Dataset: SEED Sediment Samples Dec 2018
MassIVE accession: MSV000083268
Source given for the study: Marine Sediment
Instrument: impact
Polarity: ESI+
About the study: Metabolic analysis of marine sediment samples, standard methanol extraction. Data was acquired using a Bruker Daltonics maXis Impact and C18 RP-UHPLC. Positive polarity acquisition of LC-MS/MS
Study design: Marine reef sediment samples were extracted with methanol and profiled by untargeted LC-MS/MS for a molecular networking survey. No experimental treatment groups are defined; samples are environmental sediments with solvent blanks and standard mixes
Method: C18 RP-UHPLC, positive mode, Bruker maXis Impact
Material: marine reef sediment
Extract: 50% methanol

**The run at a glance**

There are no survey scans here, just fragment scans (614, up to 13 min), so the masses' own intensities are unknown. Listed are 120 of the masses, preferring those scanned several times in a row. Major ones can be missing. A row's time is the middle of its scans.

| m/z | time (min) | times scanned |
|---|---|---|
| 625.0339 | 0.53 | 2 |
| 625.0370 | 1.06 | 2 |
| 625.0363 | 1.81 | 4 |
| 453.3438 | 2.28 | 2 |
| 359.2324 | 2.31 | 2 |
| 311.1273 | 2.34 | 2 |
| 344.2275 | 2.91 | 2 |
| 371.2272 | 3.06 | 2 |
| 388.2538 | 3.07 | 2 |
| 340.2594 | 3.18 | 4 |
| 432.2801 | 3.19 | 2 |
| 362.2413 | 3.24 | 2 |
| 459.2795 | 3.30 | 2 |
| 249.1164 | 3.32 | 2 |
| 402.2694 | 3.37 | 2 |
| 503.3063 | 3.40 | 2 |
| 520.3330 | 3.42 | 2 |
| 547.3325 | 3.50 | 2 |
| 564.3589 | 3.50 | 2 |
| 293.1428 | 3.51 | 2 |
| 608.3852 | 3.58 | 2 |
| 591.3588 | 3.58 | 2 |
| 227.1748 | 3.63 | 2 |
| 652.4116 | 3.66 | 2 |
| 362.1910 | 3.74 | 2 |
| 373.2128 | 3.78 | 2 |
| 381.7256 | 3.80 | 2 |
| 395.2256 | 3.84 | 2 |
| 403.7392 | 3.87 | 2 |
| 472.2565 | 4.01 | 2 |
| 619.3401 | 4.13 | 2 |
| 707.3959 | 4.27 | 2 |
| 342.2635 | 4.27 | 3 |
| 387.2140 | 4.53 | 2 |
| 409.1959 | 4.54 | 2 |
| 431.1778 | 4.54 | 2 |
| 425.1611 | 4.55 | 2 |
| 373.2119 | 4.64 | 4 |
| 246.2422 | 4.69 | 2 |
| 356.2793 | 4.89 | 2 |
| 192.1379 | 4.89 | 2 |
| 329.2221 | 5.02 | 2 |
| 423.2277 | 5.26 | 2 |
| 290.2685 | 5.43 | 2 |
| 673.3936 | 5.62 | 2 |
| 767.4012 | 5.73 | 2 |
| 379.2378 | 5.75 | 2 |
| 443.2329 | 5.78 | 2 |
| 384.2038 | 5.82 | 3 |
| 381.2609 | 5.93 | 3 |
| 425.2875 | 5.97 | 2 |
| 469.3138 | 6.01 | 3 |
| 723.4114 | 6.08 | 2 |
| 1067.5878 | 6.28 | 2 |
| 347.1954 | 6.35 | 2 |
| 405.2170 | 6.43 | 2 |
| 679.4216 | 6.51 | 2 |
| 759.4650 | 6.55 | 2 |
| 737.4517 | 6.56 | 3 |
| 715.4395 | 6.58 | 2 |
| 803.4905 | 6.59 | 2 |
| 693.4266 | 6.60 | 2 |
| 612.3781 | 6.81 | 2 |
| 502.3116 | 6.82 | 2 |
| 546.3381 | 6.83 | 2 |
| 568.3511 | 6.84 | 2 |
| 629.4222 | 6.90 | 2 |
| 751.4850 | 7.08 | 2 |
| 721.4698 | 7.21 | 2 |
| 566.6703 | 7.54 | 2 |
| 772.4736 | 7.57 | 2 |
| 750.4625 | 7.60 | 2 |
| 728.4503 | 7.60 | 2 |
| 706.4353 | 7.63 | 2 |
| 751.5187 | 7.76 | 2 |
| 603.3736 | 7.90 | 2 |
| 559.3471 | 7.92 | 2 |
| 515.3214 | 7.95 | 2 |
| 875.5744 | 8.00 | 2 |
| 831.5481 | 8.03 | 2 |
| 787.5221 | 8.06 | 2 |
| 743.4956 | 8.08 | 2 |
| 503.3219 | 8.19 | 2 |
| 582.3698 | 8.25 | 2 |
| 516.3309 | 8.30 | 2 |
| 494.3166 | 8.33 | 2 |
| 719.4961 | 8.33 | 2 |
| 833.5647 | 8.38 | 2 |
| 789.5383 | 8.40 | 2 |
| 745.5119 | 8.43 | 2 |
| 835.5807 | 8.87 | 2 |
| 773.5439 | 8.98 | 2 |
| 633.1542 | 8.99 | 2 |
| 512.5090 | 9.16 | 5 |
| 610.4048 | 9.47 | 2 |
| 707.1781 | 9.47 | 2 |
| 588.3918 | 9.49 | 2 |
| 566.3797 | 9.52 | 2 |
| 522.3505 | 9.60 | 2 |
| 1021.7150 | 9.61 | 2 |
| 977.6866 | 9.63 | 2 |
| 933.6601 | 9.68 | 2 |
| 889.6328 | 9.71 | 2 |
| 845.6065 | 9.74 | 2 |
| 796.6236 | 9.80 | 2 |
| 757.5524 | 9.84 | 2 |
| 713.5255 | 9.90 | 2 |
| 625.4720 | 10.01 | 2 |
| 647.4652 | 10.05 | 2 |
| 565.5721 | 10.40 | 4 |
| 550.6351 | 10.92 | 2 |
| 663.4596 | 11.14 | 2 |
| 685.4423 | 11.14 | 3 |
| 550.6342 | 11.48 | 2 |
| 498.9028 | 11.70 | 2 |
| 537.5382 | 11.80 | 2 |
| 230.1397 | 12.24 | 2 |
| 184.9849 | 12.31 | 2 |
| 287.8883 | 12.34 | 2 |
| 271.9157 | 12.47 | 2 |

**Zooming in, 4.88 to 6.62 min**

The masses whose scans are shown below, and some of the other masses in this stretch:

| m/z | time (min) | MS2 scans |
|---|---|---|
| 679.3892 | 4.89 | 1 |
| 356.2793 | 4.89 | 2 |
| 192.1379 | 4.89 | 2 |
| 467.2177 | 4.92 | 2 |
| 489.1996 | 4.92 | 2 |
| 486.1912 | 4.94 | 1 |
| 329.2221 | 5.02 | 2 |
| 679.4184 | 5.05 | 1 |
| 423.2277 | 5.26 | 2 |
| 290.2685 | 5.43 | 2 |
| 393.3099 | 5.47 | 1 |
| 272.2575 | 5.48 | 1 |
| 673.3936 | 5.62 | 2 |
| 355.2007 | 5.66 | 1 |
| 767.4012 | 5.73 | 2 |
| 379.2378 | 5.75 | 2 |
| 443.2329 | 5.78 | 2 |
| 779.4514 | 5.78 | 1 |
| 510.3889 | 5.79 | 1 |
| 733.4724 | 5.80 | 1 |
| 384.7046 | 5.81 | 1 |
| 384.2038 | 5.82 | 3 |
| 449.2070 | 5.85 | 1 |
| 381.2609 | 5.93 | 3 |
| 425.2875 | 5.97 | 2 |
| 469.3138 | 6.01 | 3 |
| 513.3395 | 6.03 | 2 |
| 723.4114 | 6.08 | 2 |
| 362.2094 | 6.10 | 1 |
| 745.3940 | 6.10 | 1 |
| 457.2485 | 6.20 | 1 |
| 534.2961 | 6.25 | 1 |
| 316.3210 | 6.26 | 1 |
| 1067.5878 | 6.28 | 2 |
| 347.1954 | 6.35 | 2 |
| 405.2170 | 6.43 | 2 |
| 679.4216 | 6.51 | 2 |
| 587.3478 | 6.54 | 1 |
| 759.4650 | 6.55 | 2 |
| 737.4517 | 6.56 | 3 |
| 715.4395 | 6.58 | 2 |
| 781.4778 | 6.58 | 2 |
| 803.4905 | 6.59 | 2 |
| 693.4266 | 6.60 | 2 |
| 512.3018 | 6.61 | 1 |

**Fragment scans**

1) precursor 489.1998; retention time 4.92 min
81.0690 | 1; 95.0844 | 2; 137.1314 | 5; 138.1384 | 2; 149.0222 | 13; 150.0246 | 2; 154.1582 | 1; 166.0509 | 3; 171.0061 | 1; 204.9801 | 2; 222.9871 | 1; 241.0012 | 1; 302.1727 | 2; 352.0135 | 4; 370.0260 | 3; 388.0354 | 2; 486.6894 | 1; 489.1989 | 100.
Ion C26H30N2NaO6+, likely [M+Na]+ of C26H30N2O6; structure open. Another ion of the same compound would help confirm this. Estimated probability 0.87.
Assigned peaks:
- 489.1989: C26H30N2NaO6+ (precursor)
- 302.1727: C16H25NNaO3+ (loss of C10H5NO3)
- 154.1582: C10H20N+
- 149.0222: C8H5O3+
- 137.1314: C10H17+
- 95.0844: C7H11+
- 81.0690: C6H9+

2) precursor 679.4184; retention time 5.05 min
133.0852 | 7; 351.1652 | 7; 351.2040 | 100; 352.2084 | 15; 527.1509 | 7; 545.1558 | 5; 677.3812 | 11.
Ion formula probably C40H56N4NaO4+. Estimated probability 0.56.
Assigned peaks:
- 351.2040: C20H28N2NaO2+

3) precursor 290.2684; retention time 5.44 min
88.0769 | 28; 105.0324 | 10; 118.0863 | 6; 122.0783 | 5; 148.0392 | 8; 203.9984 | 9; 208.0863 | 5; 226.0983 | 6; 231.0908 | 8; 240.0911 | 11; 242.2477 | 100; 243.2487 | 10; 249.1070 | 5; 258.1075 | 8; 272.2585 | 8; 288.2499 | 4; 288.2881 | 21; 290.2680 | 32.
Ion C16H36NO3+, likely [M+H]+ of C16H35NO3; structure open. Estimated probability 0.75. Likely class: Organonitrogen compounds. A better scan would help confirm this.
Chance of each structure for C16H35NO3 [M+H]+:
- N,N-bis(2-hydroxyethyl)dodecan-1-amine oxide, CCCCCCCCCCCC[N+]([O-])(CCO)CCO 0.42
- other 0.58
Assigned peaks:
- 290.2680: C16H36NO3+ (precursor)
- 272.2585: C16H34NO2+ (loss of H2O)
- 242.2477: C15H32NO+ (loss of CH4O2)
- 118.0863: C5H12NO2+ (loss of C11H24O)

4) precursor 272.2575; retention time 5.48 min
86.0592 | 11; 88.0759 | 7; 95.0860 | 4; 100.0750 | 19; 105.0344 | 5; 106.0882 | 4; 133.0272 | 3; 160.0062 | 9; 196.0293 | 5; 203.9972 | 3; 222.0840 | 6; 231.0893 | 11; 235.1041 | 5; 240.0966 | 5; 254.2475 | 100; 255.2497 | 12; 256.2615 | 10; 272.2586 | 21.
Ion formula probably C16H34NO2+. A better scan would help confirm this. Estimated probability 0.86.
Assigned peaks:
- 272.2586: C16H34NO2+ (precursor)
- 254.2475: C16H32NO+ (loss of H2O)
- 100.0750: C5H10NO+ (loss of C11H24O)
- 88.0759: C4H10NO+ (loss of C12H24O)
- 86.0592: C4H8NO+ (loss of C12H26O)

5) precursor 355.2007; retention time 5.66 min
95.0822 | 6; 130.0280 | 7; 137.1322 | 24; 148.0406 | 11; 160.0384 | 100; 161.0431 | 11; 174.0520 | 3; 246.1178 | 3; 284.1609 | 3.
Ion formula probably C21H27N2O3+. A better scan would help confirm this. Estimated probability 0.75.
Assigned peaks:
- 160.0384: C9H6NO2+ (loss of C12H21NO)
- 137.1322: C10H17+

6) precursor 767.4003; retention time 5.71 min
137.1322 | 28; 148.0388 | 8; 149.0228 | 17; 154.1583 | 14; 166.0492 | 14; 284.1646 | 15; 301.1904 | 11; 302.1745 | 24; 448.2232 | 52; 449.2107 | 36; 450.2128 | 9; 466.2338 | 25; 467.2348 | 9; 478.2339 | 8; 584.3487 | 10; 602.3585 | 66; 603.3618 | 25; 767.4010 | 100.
Ion C44H55N4O8+, likely [M+H]+ of C44H54N4O8; structure open. Estimated probability 0.81.
Assigned peaks:
- 767.4010: C44H55N4O8+ (precursor)
- 449.2107: C31H29O3+
- 302.1745: C18H24NO3+
- 301.1904: C18H25N2O2+
- 284.1646: C18H22NO2+
- 166.0492: C8H8NO3+
- 154.1583: C10H20N+
- 149.0228: C8H5O3+
- 148.0388: C8H6NO2+
- 137.1322: C10H17+

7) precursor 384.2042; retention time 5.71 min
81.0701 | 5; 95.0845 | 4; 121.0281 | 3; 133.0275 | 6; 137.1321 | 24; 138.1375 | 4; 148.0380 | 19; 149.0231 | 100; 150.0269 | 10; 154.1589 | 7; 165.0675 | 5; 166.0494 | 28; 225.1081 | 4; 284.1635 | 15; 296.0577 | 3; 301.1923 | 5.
Fragments with one fitting formula: 154.1589 C10H20N+, 137.1321 C10H17+.

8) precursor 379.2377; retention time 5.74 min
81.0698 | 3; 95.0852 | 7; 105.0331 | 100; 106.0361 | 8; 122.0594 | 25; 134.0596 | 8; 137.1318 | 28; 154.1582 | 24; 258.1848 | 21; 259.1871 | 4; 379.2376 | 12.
[M+H]+ of C24H30N2O2; best candidate, uncertain: N-[(5-benzamido-1,3,3-trimethylcyclohexyl)methyl]benzamide, CC1(C)CC(NC(=O)c2ccccc2)CC(C)(CNC(=O)c2ccccc2)C1. Estimated probability 0.65. Likely class: Benzene and substituted derivatives.
Chance of each structure for C24H30N2O2 [M+H]+:
- N-[(5-benzamido-1,3,3-trimethylcyclohexyl)methyl]benzamide, CC1(C)CC(NC(=O)c2ccccc2)CC(C)(CNC(=O)c2ccccc2)C1 0.65
- N-[4-(2-benzamidopropan-2-yl)-1-methylcyclohexyl]benzamide, CC1(NC(=O)c2ccccc2)CCC(C(C)(C)NC(=O)c2ccccc2)CC1 0.04
- other 0.31
Assigned peaks:
- 379.2376: C24H31N2O2+ (precursor)
- 258.1848: C17H24NO+ (loss of C7H7NO)
- 154.1582: C10H20N+
- 137.1318: C10H17+
- 134.0596: C8H8NO+
- 122.0594: C7H8NO+
- 105.0331: C7H5O+
- 95.0852: C7H11+

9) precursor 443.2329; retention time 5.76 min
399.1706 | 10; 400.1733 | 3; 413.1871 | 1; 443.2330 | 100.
Ion formula C28H31N2O3+; adduct and structure open.

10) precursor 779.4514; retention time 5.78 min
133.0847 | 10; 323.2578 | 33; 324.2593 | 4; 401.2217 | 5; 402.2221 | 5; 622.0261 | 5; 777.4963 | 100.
Ion formula C48H60N4NaO4+; adduct and structure open. Another ion of the same compound would help confirm this. Some main peaks are unassigned, so the spectrum may be mixed.

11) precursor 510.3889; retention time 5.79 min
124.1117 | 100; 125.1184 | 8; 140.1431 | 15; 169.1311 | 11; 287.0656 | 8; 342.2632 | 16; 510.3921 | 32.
Fragments with one fitting formula: 140.1431 C9H18N+, 124.1117 C8H14N+.

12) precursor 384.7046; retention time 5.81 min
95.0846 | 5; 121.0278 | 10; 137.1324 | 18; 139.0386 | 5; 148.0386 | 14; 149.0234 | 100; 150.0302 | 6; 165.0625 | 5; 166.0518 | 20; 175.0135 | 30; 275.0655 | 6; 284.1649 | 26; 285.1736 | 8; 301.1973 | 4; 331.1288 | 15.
Fragments with one fitting formula: 137.1324 C10H17+, 95.0846 C7H11+.

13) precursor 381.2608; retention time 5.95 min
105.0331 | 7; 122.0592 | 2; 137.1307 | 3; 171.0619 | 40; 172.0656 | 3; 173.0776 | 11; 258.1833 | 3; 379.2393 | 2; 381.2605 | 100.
Ion formula probably C20H38NaO5+. Estimated probability 0.67.
Assigned peaks:
- 381.2605: C20H38NaO5+ (precursor)
- 173.0776: C6H14NaO4+
- 171.0619: C6H12NaO4+
- 105.0331: C7H5O+

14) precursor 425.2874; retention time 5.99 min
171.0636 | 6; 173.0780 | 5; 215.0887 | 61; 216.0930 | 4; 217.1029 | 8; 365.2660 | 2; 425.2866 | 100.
Ion C22H42NaO6+, likely [M+Na]+ of C22H42O6; structure open. Estimated probability 0.76.
Assigned peaks:
- 425.2866: C22H42NaO6+ (precursor)
- 215.0887: C8H16NaO5+
- 173.0780: C6H14NaO4+

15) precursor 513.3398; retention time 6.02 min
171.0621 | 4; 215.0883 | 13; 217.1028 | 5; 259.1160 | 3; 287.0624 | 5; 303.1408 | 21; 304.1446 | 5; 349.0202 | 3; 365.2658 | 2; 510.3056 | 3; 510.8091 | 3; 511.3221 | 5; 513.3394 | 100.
Ion C26H50NaO8+, likely [M+Na]+ of C26H50O8; structure open. Estimated probability 0.75.
Assigned peaks:
- 513.3394: C26H50NaO8+ (precursor)
- 365.2658: C20H38NaO4+ (loss of C6H12O4)
- 303.1408: C12H24NaO7+
- 259.1160: C12H19O6+
- 215.0883: C8H16NaO5+
- 171.0621: C6H12NaO4+

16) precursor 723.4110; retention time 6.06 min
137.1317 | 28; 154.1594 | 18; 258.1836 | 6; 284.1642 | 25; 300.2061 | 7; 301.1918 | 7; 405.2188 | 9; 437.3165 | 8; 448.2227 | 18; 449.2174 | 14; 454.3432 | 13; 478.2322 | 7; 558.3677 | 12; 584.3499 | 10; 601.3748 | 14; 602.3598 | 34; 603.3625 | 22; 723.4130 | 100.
Ion C43H55N4O6+, likely [M+H]+ of C43H54N4O6; structure open. Estimated probability 0.75.
Assigned peaks:
- 723.4130: C43H55N4O6+ (precursor)
- 603.3625: C36H49N3O5+•
- 602.3598: C41H48NO3+ (loss of C2H7N3O3)
- 584.3499: C41H46NO2+ (loss of C2H9N3O4)
- 558.3677: C35H48N3O3+ (loss of C8H7NO3)
- 478.2322: C27H32N3O5+
- 454.3432: C30H46O3+•
- 449.2174: C25H29N4O4+
- 448.2227: C26H30N3O4+
- 437.3165: C28H41N2O2+
- 300.2061: C18H26N3O+
- 284.1642: C18H22NO2+
- 258.1836: C17H24NO+
- 154.1594: C10H20N+
- 137.1317: C10H17+

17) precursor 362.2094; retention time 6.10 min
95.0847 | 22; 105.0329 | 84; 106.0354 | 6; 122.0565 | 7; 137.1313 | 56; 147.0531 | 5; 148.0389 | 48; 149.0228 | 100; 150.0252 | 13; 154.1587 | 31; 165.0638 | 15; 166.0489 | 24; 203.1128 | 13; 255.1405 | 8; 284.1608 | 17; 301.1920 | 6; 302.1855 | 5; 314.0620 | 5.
Neutral losses: C6H6 to 284.1608. Fragments with one fitting formula: 154.1587 C10H20N+, 95.0847 C7H11+.

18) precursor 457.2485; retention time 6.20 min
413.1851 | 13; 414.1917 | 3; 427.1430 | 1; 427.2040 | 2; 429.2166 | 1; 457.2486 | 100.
Ion formula C29H33N2O3+; adduct and structure open. Estimated probability 0.98. Likely class: Benzopyrans.
Chance of each structure:
- CCN(CC)c1ccc2c(-c3ccccc3C(=O)OC)c3ccc(=[N+](CC)CC)cc-3oc2c1 as [M]+ 0.26
- CCN(CC)c1ccc2c(c1)Oc1cc(N(CC)CC)ccc1C21OC(=O)c2cc(C)ccc21 as [M+H]+ 0.04
- other 0.70
Assigned peaks:
- 457.2486: C29H33N2O3+ (precursor)
- 429.2166: C27H29N2O3+ (loss of C2H4)
- 414.1917: C26H26N2O3+•
- 413.1851: C26H25N2O3+ (loss of C3H8)

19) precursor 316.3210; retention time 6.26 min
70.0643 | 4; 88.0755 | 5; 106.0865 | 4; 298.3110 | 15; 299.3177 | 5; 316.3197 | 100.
Ion formula C19H42NO2+; adduct and structure open. Estimated probability 1.00.

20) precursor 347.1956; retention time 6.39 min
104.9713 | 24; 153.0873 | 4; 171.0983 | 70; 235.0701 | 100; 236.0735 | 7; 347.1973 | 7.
Ion formula probably C15H33NaO5P+. Estimated probability 0.82.
Assigned peaks:
- 347.1973: C15H33NaO5P+ (precursor)
- 235.0701: C7H17NaO5P+ (loss of C8H16)
- 153.0873: C7H14NaO2+ (loss of C8H19O3P)
- 104.9713: H3NaO3P+

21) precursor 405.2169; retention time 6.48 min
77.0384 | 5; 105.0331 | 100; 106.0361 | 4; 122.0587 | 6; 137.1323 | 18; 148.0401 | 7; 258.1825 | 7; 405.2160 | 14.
Ion C25H29N2O3+, likely [M+H]+ of C25H28N2O3; structure open. Estimated probability 0.88.
Assigned peaks:
- 405.2160: C25H29N2O3+ (precursor)
- 137.1323: C10H17+
- 122.0587: C7H8NO+
- 105.0331: C7H5O+
- 77.0384: C6H5+

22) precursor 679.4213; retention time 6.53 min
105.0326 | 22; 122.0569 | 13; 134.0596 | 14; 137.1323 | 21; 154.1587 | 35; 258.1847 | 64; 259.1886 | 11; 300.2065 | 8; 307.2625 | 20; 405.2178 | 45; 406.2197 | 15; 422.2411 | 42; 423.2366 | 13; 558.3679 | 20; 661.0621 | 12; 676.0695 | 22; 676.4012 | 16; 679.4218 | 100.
Ion C42H55N4O4+, likely [M+H]+ of C42H54N4O4; structure open. A better scan would help confirm this. Estimated probability 0.72.
Assigned peaks:
- 679.4218: C42H55N4O4+ (precursor)
- 558.3679: C35H48N3O3+ (loss of C7H7NO)
- 423.2366: C24H31N4O3+
- 422.2411: C25H32N3O3+
- 405.2178: C28H27N3+•
- 307.2625: C20H35O2+
- 300.2065: C18H26N3O+
- 258.1847: C17H24NO+
- 154.1587: C10H20N+
- 137.1323: C10H17+
- 134.0596: C8H8NO+
- 105.0326: C7H5O+

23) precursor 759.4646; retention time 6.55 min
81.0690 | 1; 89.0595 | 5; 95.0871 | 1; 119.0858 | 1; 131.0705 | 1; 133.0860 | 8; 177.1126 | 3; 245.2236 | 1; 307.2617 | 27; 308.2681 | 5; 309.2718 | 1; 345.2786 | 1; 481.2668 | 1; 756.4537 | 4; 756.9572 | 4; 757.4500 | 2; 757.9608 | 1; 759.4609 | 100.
Fragments with one fitting formula: 89.0595 C4H9O2+. Often a marker: 89.0595 (polyethylene glycol unit); isomers are possible.

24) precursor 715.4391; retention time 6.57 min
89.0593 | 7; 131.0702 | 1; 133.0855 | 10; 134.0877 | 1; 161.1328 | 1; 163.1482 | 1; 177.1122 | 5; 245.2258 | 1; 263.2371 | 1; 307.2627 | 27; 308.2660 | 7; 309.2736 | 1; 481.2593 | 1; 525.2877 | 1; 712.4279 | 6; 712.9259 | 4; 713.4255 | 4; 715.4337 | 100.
Fragments with one fitting formula: 89.0593 C4H9O2+. Often a marker: 89.0593 (polyethylene glycol unit); isomers are possible.

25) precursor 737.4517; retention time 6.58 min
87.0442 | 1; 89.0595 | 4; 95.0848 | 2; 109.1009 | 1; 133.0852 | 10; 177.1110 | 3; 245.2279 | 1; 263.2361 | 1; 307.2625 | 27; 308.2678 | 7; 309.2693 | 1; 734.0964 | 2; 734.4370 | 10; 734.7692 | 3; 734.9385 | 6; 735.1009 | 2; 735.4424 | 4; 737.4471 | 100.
Fragments with one fitting formula: 95.0848 C7H11+, 89.0595 C4H9O2+. Often a marker: 89.0595 (polyethylene glycol unit); isomers are possible.

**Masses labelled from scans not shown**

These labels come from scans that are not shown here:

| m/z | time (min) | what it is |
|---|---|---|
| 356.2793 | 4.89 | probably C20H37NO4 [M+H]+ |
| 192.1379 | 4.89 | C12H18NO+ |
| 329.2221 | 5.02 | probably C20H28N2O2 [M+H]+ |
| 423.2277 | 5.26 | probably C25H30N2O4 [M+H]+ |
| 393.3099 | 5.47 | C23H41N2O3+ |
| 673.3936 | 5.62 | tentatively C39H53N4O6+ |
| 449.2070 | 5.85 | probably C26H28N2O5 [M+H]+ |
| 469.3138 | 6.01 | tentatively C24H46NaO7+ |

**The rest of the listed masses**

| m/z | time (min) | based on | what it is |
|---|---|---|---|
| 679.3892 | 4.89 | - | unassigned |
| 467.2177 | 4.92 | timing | probably [M+H]+ of the molecule that gives 489.1996 (C26H30N2O6) |
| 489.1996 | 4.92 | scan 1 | probably C26H30N2O6 [M+Na]+ |
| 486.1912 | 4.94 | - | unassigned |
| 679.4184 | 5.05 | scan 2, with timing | probably [2M+Na]+ of the molecule that gives 329.2221 (C20H28N2O2) |
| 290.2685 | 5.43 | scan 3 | probably C16H35NO3 [M+H]+ |
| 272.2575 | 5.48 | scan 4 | tentatively C16H34NO2+ |
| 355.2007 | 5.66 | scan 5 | tentatively C21H27N2O3+ |
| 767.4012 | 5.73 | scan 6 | probably C44H54N4O8 [M+H]+ |
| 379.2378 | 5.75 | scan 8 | tentatively N-[(5-benzamido-1,3,3-trimethylcyclohexyl)methyl]benzamide, C24H30N2O2 [M+H]+, usually a lab contaminant |
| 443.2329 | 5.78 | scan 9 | probably C28H31N2O3+ |
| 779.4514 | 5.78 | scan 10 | probably C48H60N4NaO4+ (the spectrum may be mixed) |
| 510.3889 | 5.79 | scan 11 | unassigned |
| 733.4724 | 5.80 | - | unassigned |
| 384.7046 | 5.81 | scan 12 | unassigned |
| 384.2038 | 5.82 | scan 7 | unassigned |
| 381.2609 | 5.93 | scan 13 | tentatively C20H38NaO5+ |
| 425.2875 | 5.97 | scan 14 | probably C22H42O6 [M+Na]+ |
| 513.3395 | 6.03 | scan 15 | probably C26H50O8 [M+Na]+ |
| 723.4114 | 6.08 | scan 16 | probably C43H54N4O6 [M+H]+ |
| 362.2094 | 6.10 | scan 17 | unassigned |
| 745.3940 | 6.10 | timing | probably [M+Na]+ of the molecule that gives 723.4114 (C43H54N4O6) |
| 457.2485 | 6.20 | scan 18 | C29H33N2O3+ |
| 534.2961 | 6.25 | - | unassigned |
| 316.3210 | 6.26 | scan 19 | C19H42NO2+ |
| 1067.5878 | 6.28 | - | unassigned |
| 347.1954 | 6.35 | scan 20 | tentatively C15H33NaO5P+ |
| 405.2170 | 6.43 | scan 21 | probably C25H28N2O3 [M+H]+ |
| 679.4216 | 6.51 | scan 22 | probably C42H54N4O4 [M+H]+ |
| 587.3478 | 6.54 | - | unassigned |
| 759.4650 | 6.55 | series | likely an ethoxylated polymer, in a series 44.026 Da apart in neutral mass |
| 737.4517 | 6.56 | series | likely an ethoxylated polymer, in a series 44.026 Da apart in neutral mass |
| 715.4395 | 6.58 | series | likely an ethoxylated polymer, in a series 44.026 Da apart in neutral mass |
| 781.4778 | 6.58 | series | likely an ethoxylated polymer, in a series 44.026 Da apart in neutral mass |
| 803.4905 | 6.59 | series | likely an ethoxylated polymer, in a series 44.026 Da apart in neutral mass |
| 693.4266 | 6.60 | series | likely an ethoxylated polymer, in a series 44.026 Da apart in neutral mass |
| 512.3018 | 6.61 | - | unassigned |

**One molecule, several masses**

- At 4.92 min, 2 masses probably come from one molecule, C26H30N2O6: 489.1996 [M+Na]+ and 467.2177 [M+H]+.
- At 5.02 min, 2 masses probably come from one molecule, C20H28N2O2: 329.2221 [M+H]+ and 679.4184 [2M+Na]+.
- At 6.08 min, 2 masses probably come from one molecule, C43H54N4O6: 723.4114 [M+H]+ and 745.3940 [M+Na]+.